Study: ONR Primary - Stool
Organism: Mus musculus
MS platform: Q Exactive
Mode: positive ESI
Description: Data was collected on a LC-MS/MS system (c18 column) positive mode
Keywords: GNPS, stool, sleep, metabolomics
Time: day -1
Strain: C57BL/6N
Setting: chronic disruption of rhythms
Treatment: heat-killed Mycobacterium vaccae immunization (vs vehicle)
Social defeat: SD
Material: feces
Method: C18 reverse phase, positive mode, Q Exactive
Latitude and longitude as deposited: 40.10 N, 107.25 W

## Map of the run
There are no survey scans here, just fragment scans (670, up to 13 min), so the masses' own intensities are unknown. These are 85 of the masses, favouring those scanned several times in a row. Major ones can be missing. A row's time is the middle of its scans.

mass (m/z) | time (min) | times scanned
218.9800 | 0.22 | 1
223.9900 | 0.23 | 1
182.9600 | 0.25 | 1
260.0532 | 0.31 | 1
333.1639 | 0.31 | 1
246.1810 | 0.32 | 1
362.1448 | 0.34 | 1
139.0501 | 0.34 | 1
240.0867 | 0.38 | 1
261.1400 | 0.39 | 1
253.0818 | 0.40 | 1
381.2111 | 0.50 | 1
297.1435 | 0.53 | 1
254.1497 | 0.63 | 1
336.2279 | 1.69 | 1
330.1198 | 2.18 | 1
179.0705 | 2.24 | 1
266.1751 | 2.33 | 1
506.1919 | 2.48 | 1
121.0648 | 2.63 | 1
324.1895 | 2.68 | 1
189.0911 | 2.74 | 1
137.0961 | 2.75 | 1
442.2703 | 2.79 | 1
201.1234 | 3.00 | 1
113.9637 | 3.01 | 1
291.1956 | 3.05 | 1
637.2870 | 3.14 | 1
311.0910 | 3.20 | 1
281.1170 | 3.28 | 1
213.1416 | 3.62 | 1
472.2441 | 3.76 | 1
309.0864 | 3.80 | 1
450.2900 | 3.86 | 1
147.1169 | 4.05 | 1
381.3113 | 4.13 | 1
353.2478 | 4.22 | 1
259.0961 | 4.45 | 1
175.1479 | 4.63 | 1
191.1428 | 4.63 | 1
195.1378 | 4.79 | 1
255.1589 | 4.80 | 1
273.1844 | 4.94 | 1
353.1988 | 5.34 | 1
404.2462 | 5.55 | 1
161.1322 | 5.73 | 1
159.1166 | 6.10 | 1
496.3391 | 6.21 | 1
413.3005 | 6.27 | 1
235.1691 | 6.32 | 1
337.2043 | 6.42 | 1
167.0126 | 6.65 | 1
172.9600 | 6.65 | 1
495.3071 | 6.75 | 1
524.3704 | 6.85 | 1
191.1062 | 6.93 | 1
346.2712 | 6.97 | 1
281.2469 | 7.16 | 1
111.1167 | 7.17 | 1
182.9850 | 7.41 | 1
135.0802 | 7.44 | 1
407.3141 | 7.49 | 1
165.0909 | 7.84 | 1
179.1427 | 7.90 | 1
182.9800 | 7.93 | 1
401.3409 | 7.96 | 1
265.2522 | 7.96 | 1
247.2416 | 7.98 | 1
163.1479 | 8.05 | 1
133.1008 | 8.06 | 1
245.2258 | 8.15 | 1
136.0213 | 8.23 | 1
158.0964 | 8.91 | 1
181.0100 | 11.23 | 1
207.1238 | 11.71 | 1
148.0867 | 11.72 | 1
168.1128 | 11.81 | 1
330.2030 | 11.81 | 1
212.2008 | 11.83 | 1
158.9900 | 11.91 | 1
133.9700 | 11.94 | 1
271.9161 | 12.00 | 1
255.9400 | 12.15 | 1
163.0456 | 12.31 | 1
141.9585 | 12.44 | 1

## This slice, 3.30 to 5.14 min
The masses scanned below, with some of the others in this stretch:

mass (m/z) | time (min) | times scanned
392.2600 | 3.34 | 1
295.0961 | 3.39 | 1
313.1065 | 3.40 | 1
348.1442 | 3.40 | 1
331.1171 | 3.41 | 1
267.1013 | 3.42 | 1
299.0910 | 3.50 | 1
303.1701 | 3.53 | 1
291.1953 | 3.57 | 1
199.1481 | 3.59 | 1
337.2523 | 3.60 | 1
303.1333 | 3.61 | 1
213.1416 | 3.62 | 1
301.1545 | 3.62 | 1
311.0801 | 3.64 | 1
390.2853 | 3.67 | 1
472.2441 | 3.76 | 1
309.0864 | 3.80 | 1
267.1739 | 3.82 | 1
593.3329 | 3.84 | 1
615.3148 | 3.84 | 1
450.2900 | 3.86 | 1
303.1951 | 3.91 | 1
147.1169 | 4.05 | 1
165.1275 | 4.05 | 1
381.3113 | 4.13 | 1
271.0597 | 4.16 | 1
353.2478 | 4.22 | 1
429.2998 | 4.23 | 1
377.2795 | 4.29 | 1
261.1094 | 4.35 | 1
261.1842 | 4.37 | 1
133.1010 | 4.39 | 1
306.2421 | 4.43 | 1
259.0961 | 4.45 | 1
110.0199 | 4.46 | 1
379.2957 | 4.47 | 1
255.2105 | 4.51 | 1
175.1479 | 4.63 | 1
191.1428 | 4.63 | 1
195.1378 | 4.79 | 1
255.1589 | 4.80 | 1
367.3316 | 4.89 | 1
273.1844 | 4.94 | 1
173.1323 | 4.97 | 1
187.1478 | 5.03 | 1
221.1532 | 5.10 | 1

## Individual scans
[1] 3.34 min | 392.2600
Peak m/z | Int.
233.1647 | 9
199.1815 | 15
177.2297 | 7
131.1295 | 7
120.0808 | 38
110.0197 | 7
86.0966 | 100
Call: Fragments with one fitting formula: 131.1295 C5H15N4+, 120.0808 C8H10N+, 86.0966 C5H12N+. Possible markers: 120.0808 (phenylalanine immonium), 86.0966 (leucine or isoleucine immonium).

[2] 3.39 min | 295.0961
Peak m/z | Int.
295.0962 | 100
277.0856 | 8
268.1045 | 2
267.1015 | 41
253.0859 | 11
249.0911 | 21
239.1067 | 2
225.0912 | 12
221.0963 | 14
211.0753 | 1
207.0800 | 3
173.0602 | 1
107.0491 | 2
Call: Composition C18H15O4+; not identified further. Estimated probability 1.00.
Peaks:
- 107.0491 C7H7O+ (loss of C11H8O3)
- 207.0800 C15H11O+ (loss of C3H4O3)
- 221.0963 C16H13O+ (loss of C2H2O3)
- 225.0912 C15H13O2+ (loss of C3H2O2)
- 239.1067 C16H15O2+ (loss of C2O2)
- 249.0911 C17H13O2+ (loss of CH2O2)
- 253.0859 C16H13O3+ (loss of C2H2O)
- 267.1015 C17H15O3+ (loss of CO)
- 277.0856 C18H13O3+ (loss of H2O)
- 295.0962 precursor

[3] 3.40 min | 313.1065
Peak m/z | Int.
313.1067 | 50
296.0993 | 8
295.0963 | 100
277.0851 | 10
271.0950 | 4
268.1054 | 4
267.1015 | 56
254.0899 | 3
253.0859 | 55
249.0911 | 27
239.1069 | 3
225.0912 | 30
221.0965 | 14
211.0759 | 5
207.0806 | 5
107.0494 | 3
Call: Likely formula C18H16O5 ([M+H]+, ion C18H17O5+). Estimated probability 0.90.
Peaks:
- 207.0806 C15H11O+ (loss of C3H6O4)
- 211.0759 C14H11O2+ (loss of C4H6O3)
- 221.0965 C16H13O+ (loss of C2H4O4)
- 225.0912 C15H13O2+ (loss of C3H4O3)
- 249.0911 C17H13O2+ (loss of CH2O2 + H2O)
- 253.0859 C16H13O3+ (loss of C2H4O2)
- 267.1015 C17H15O3+ (loss of CH2O2)
- 271.0950 C16H15O4+ (loss of C2H2O)
- 277.0851 C18H13O3+ (loss of 2 H2O)
- 295.0963 C18H15O4+ (loss of H2O)
- 313.1067 precursor

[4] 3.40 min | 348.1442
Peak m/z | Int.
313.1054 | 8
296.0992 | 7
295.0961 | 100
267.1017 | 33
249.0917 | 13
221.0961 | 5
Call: Composition C18H22NO6+; not identified further. Estimated probability 0.99.
Peaks:
- 221.0961 C16H13O+
- 249.0917 C17H13O2+
- 267.1017 C17H15O3+
- 295.0961 C18H15O4+ (loss of 2 H2O + NH3)
- 313.1054 C18H17O5+ (loss of H2O + NH3)

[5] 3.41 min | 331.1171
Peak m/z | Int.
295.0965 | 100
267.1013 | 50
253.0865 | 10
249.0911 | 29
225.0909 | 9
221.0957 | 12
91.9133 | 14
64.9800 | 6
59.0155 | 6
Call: Likely formula C18H18O6 ([M+H]+, ion C18H19O6+). Estimated probability 0.89.
Peaks:
- 221.0957 C16H13O+ (loss of C2H6O5)
- 225.0909 C15H13O2+ (loss of C3H6O4)
- 249.0911 C17H13O2+
- 253.0865 C16H13O3+ (loss of C2H6O3)
- 267.1013 C17H15O3+ (loss of CH2O2 + H2O)
- 295.0965 C18H15O4+ (loss of 2 H2O)
Chance of each structure for C18H18O6 [M+H]+:
- O=C(O)CCc1ccc(O)c(-c2cc(CCC(=O)O)ccc2O)c1 (0.26)
- O=C(O)CCc1ccc(Oc2cc(CCC(=O)O)ccc2O)cc1 (0.08)
- something else (0.66)

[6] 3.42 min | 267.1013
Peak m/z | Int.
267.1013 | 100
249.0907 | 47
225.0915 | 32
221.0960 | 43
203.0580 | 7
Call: Composition C17H15O3+; not identified further. Estimated probability 0.99.
Peaks:
- 221.0960 C16H13O+ (loss of CH2O2)
- 225.0915 C15H13O2+ (loss of C2H2O)
- 249.0907 C17H13O2+ (loss of H2O)
- 267.1013 precursor

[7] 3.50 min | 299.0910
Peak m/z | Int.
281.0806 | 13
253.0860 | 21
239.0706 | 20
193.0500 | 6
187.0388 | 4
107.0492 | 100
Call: Composition C17H15O5+; not identified further. Estimated probability 1.00.
Peaks:
- 107.0492 C7H7O+ (loss of C10H8O4)
- 193.0500 C10H9O4+ (loss of C7H6O)
- 239.0706 C15H11O3+ (loss of C2H4O2)
- 253.0860 C16H13O3+ (loss of CH2O2)
- 281.0806 C17H13O4+ (loss of H2O)

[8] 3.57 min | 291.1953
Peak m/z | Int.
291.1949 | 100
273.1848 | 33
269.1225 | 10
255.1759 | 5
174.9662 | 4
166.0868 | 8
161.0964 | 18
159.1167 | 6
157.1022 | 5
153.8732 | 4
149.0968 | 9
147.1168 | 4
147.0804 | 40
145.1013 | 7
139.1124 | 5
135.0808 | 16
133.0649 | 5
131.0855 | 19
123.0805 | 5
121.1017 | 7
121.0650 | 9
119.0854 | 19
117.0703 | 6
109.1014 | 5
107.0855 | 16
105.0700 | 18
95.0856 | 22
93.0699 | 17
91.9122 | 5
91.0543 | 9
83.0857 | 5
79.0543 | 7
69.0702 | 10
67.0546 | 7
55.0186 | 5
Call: Composition C18H27O3+; not identified further. Estimated probability 1.00.
Peaks:
- 55.0186 C3H3O+
- 67.0546 C5H7+
- 69.0702 C5H9+
- 79.0543 C6H7+
- 83.0857 C6H11+
- 91.0543 C7H7+
- 93.0699 C7H9+ (loss of C11H18O3)
- 95.0856 C7H11+ (loss of C11H16O3)
- 105.0700 C8H9+ (loss of C10H18O3)
- 107.0855 C8H11+ (loss of C10H16O3)
- 109.1014 C8H13+ (loss of C10H14O3)
- 117.0703 C9H9+ (loss of C9H18O3)
- 119.0854 C9H11+ (loss of C9H16O3)
- 121.0650 C8H9O+ (loss of C10H18O2)
- 121.1017 C9H13+ (loss of C9H14O3)
- 123.0805 C8H11O+ (loss of C10H16O2)
- 131.0855 C10H11+ (loss of C8H16O3)
- 133.0649 C9H9O+ (loss of C9H18O2)
- 135.0808 C9H11O+ (loss of C9H16O2)
- 139.1124 C9H15O+ (loss of C9H12O2)
- 145.1013 C11H13+ (loss of C7H14O3)
- 147.0804 C10H11O+ (loss of C8H16O2)
- 147.1168 C11H15+ (loss of C7H12O3)
- 149.0968 C10H13O+ (loss of C8H14O2)
- 159.1167 C12H15+ (loss of C6H12O3)
- 161.0964 C11H13O+ (loss of C7H14O2)
- 273.1848 C18H25O2+ (loss of H2O)
- 291.1949 precursor
Chance of each structure for C18H26O3 [M+H]+:
- CCC=CC=C1C(=O)C=CC1CCCCCCCC(=O)O (0.09)
- CCC1C=CC(=O)C1=CC=CCCCCCCCC(=O)O (0.04)
- something else (0.87)

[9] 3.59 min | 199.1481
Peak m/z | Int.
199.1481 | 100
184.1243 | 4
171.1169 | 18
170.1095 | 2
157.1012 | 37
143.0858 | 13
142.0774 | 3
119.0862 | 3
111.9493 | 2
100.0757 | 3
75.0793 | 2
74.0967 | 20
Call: Composition C15H19+; not identified further. Estimated probability 1.00.
Peaks:
- 119.0862 C9H11+ (loss of C6H8)
- 143.0858 C11H11+ (loss of C4H8)
- 157.1012 C12H13+ (loss of C3H6)
- 171.1169 C13H15+ (loss of C2H4)
- 184.1243 C14H16+•
- 199.1481 precursor

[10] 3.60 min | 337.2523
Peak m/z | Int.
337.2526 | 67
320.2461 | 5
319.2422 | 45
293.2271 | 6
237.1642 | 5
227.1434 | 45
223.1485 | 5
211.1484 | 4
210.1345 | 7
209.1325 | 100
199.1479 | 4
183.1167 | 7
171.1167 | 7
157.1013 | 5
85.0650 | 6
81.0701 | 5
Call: Tentative composition C24H33O+. Estimated probability 0.84.
Peaks:
- 81.0701 C6H9+
- 85.0650 C5H9O+
- 157.1013 C12H13+ (loss of C12H20O)
- 171.1167 C13H15+ (loss of C11H18O)
- 183.1167 C14H15+ (loss of C10H18O)
- 209.1325 C16H17+ (loss of C8H16O)
- 223.1485 C17H19+ (loss of C7H14O)
- 227.1434 C16H19O+ (loss of C8H14)
- 237.1642 C18H21+ (loss of C6H12O)
- 293.2271 C22H29+ (loss of C2H4O)
- 319.2422 C24H31+ (loss of H2O)
- 337.2526 precursor

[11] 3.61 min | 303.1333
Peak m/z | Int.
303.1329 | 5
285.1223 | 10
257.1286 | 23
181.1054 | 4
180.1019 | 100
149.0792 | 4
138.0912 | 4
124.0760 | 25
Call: Likely formula C16H18N2O4 ([M+H]+, ion C16H19N2O4+). Estimated probability 0.91.
Peaks:
- 124.0760 C7H10NO+ (loss of C9H9NO3)
- 180.1019 C10H14NO2+ (loss of C6H5NO2)
- 257.1286 C15H17N2O2+ (loss of CH2O2)
- 285.1223 C16H17N2O3+ (loss of H2O)
- 303.1329 precursor
Chance of each structure for C16H18N2O4 [M+H]+:
- C=CC1=C(C)C(=CC2=C(C)C(CCC(=O)O)C(=O)N2)NC1=O (0.17)
- something else (0.83)

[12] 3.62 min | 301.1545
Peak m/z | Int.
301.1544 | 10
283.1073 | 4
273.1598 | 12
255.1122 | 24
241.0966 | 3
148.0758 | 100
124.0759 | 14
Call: Composition C17H21N2O3+; not identified further. Estimated probability 1.00.
Peaks:
- 124.0759 C7H10NO+ (loss of C10H11NO2)
- 148.0758 C9H10NO+ (loss of C8H11NO2)
- 255.1122 C15H15N2O2+ (loss of C2H6O)
- 273.1598 C16H21N2O2+ (loss of CO)
- 301.1544 precursor

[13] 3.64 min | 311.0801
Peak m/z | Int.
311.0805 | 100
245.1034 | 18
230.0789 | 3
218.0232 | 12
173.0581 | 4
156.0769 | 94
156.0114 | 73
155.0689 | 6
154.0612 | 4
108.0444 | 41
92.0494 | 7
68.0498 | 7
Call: Neutral formula C12H14N4O4S ([M+H]+); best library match Sulfadimethoxine, SMILES N(c1cc(OC)nc(OC)n1)S(=O)(=O)c1ccc(N)cc1. Alternative with the same formula: Sulfadoxine (COc1ncnc(NS(=O)(=O)c2ccc(N)cc2)c1OC). Class: Benzene and substituted derivatives.
Peaks:
- 92.0494 C6H6N+
- 108.0444 C6H6NO+
- 154.0612 C6H8N3O2+ (loss of C6H7NO2S)
- 156.0114 C6H6NO2S+ (loss of C6H9N3O2)
- 156.0769 C6H10N3O2+ (loss of C6H5NO2S)
- 218.0232 C6H8N3O4S+ (loss of C6H7N)
- 245.1034 C12H13N4O2+ (loss of H2O2S)
- 311.0805 precursor

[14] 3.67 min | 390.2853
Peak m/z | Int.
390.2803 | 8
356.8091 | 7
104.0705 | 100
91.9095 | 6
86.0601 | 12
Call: Tentative composition C20H40NO6+. Another ion of the same compound would help confirm this. Estimated probability 0.59.

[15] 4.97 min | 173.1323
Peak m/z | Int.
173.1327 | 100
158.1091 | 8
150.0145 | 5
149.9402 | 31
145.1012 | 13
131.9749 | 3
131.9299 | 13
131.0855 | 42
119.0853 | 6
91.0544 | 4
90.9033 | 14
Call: Composition C13H17+; not identified further. Estimated probability 0.99.
Peaks:
- 91.0544 C7H7+ (loss of C6H10)
- 119.0853 C9H11+ (loss of C4H6)
- 131.0855 C10H11+ (loss of C3H6)
- 145.1012 C11H13+ (loss of C2H4)
- 158.1091 C12H14+•
- 173.1327 precursor
Chance of each structure for C13H18O [M+H-H2O]+:
- 4,6,7-trimethyl-1,2,3,4-tetrahydronaphthalen-1-ol, Cc1cc2c(cc1C)C(O)CCC2C (0.10)
- 2,2,4,7-tetramethyl-1,3-dihydroinden-1-ol, Cc1ccc(C)c2c1CC(C)(C)C2O (0.04)
- something else (0.86)

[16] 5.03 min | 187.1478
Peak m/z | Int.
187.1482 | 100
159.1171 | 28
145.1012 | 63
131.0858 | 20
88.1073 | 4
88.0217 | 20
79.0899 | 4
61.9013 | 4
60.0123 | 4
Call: Composition C14H19+; not identified further. Estimated probability 1.00.
Peaks:
- 131.0858 C10H11+ (loss of C4H8)
- 145.1012 C11H13+ (loss of C3H6)
- 159.1171 C12H15+ (loss of C2H4)
- 187.1482 precursor

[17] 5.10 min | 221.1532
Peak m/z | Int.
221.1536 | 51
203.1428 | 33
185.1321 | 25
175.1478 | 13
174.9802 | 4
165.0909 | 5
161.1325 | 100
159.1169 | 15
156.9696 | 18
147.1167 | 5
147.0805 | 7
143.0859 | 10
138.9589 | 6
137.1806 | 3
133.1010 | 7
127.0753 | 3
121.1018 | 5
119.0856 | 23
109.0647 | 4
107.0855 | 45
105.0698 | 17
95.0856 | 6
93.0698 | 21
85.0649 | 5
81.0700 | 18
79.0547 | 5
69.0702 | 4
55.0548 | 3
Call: Likely formula C14H20O2 ([M+H]+, ion C14H21O2+). Estimated probability 0.85.
Peaks:
- 79.0547 C6H7+ (loss of C8H14O2)
- 81.0700 C6H9+ (loss of C8H12O2)
- 85.0649 C5H9O+ (loss of C9H12O)
- 93.0698 C7H9+ (loss of C7H12O2)
- 95.0856 C7H11+ (loss of C7H10O2)
- 105.0698 C8H9+ (loss of C6H12O2)
- 107.0855 C8H11+ (loss of C6H10O2)
- 109.0647 C7H9O+ (loss of C7H12O)
- 119.0856 C9H11+ (loss of C5H10O2)
- 121.1018 C9H13+ (loss of C5H8O2)
- 133.1010 C10H13+ (loss of C4H8O2)
- 143.0859 C11H11+
- 147.0805 C10H11O+ (loss of C4H10O)
- 147.1167 C11H15+ (loss of C3H6O2)
- 159.1169 C12H15+ (loss of C2H6O2)
- 161.1325 C12H17+ (loss of C2H4O2)
- 165.0909 C10H13O2+ (loss of C4H8)
- 175.1478 C13H19+ (loss of CH2O2)
- 185.1321 C14H17+ (loss of 2 H2O)
- 203.1428 C14H19O+ (loss of H2O)
- 221.1536 precursor

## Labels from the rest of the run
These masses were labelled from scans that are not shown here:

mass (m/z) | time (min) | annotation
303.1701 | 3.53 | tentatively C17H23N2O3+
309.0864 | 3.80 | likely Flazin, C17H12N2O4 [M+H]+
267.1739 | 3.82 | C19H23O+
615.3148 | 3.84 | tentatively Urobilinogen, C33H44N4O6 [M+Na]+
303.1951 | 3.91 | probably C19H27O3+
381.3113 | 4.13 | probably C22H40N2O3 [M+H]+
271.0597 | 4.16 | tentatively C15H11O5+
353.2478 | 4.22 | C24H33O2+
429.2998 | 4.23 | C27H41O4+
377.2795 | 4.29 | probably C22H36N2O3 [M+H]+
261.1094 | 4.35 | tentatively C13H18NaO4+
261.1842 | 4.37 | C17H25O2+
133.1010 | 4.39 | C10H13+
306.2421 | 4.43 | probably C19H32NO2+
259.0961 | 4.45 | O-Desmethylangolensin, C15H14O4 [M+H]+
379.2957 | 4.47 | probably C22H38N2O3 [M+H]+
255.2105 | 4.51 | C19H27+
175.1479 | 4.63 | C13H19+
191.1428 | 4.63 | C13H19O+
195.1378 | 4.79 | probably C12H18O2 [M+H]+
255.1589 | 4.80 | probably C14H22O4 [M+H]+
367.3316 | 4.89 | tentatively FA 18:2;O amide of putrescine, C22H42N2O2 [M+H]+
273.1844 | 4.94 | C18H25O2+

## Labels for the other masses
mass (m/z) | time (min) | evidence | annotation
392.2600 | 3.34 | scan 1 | no label
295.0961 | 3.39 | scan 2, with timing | probably [M+H-2H2O]+ of the molecule that gives 331.1171 (C18H18O6)
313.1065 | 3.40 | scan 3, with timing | probably [M+H-H2O]+ of the molecule that gives 331.1171 (C18H18O6)
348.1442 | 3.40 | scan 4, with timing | probably [M+NH4]+ of the molecule that gives 331.1171 (C18H18O6)
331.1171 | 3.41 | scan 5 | probably C18H18O6 [M+H]+
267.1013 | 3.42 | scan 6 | C17H15O3+
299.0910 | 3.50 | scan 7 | C17H15O5+
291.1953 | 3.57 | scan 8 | C18H27O3+
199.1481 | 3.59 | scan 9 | C15H19+
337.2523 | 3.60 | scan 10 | tentatively C24H33O+
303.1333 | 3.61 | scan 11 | probably C16H18N2O4 [M+H]+
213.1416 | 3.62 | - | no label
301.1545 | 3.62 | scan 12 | C17H21N2O3+
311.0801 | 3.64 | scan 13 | putatively Sulfadimethoxine or an isomer, C12H14N4O4S [M+H]+, often an added standard
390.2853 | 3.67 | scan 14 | tentatively C20H40NO6+
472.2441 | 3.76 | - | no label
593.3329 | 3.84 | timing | probably [M+H]+ of the molecule that gives 615.3148 (tentatively Urobilinogen)
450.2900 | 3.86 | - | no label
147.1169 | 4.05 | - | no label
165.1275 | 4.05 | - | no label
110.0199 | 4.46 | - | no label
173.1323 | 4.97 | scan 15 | C13H17+
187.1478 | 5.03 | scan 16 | C14H19+
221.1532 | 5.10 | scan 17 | probably C14H20O2 [M+H]+

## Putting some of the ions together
- At 3.41 min, 4 masses probably come from one molecule, C18H18O6: 331.1171 [M+H]+, 348.1442 [M+NH4]+, 313.1065 [M+H-H2O]+ and 295.0961 [M+H-2H2O]+.
- At 3.84 min, 2 masses probably come from one molecule, tentatively Urobilinogen (C33H44N4O6): 615.3148 [M+Na]+ and 593.3329 [M+H]+.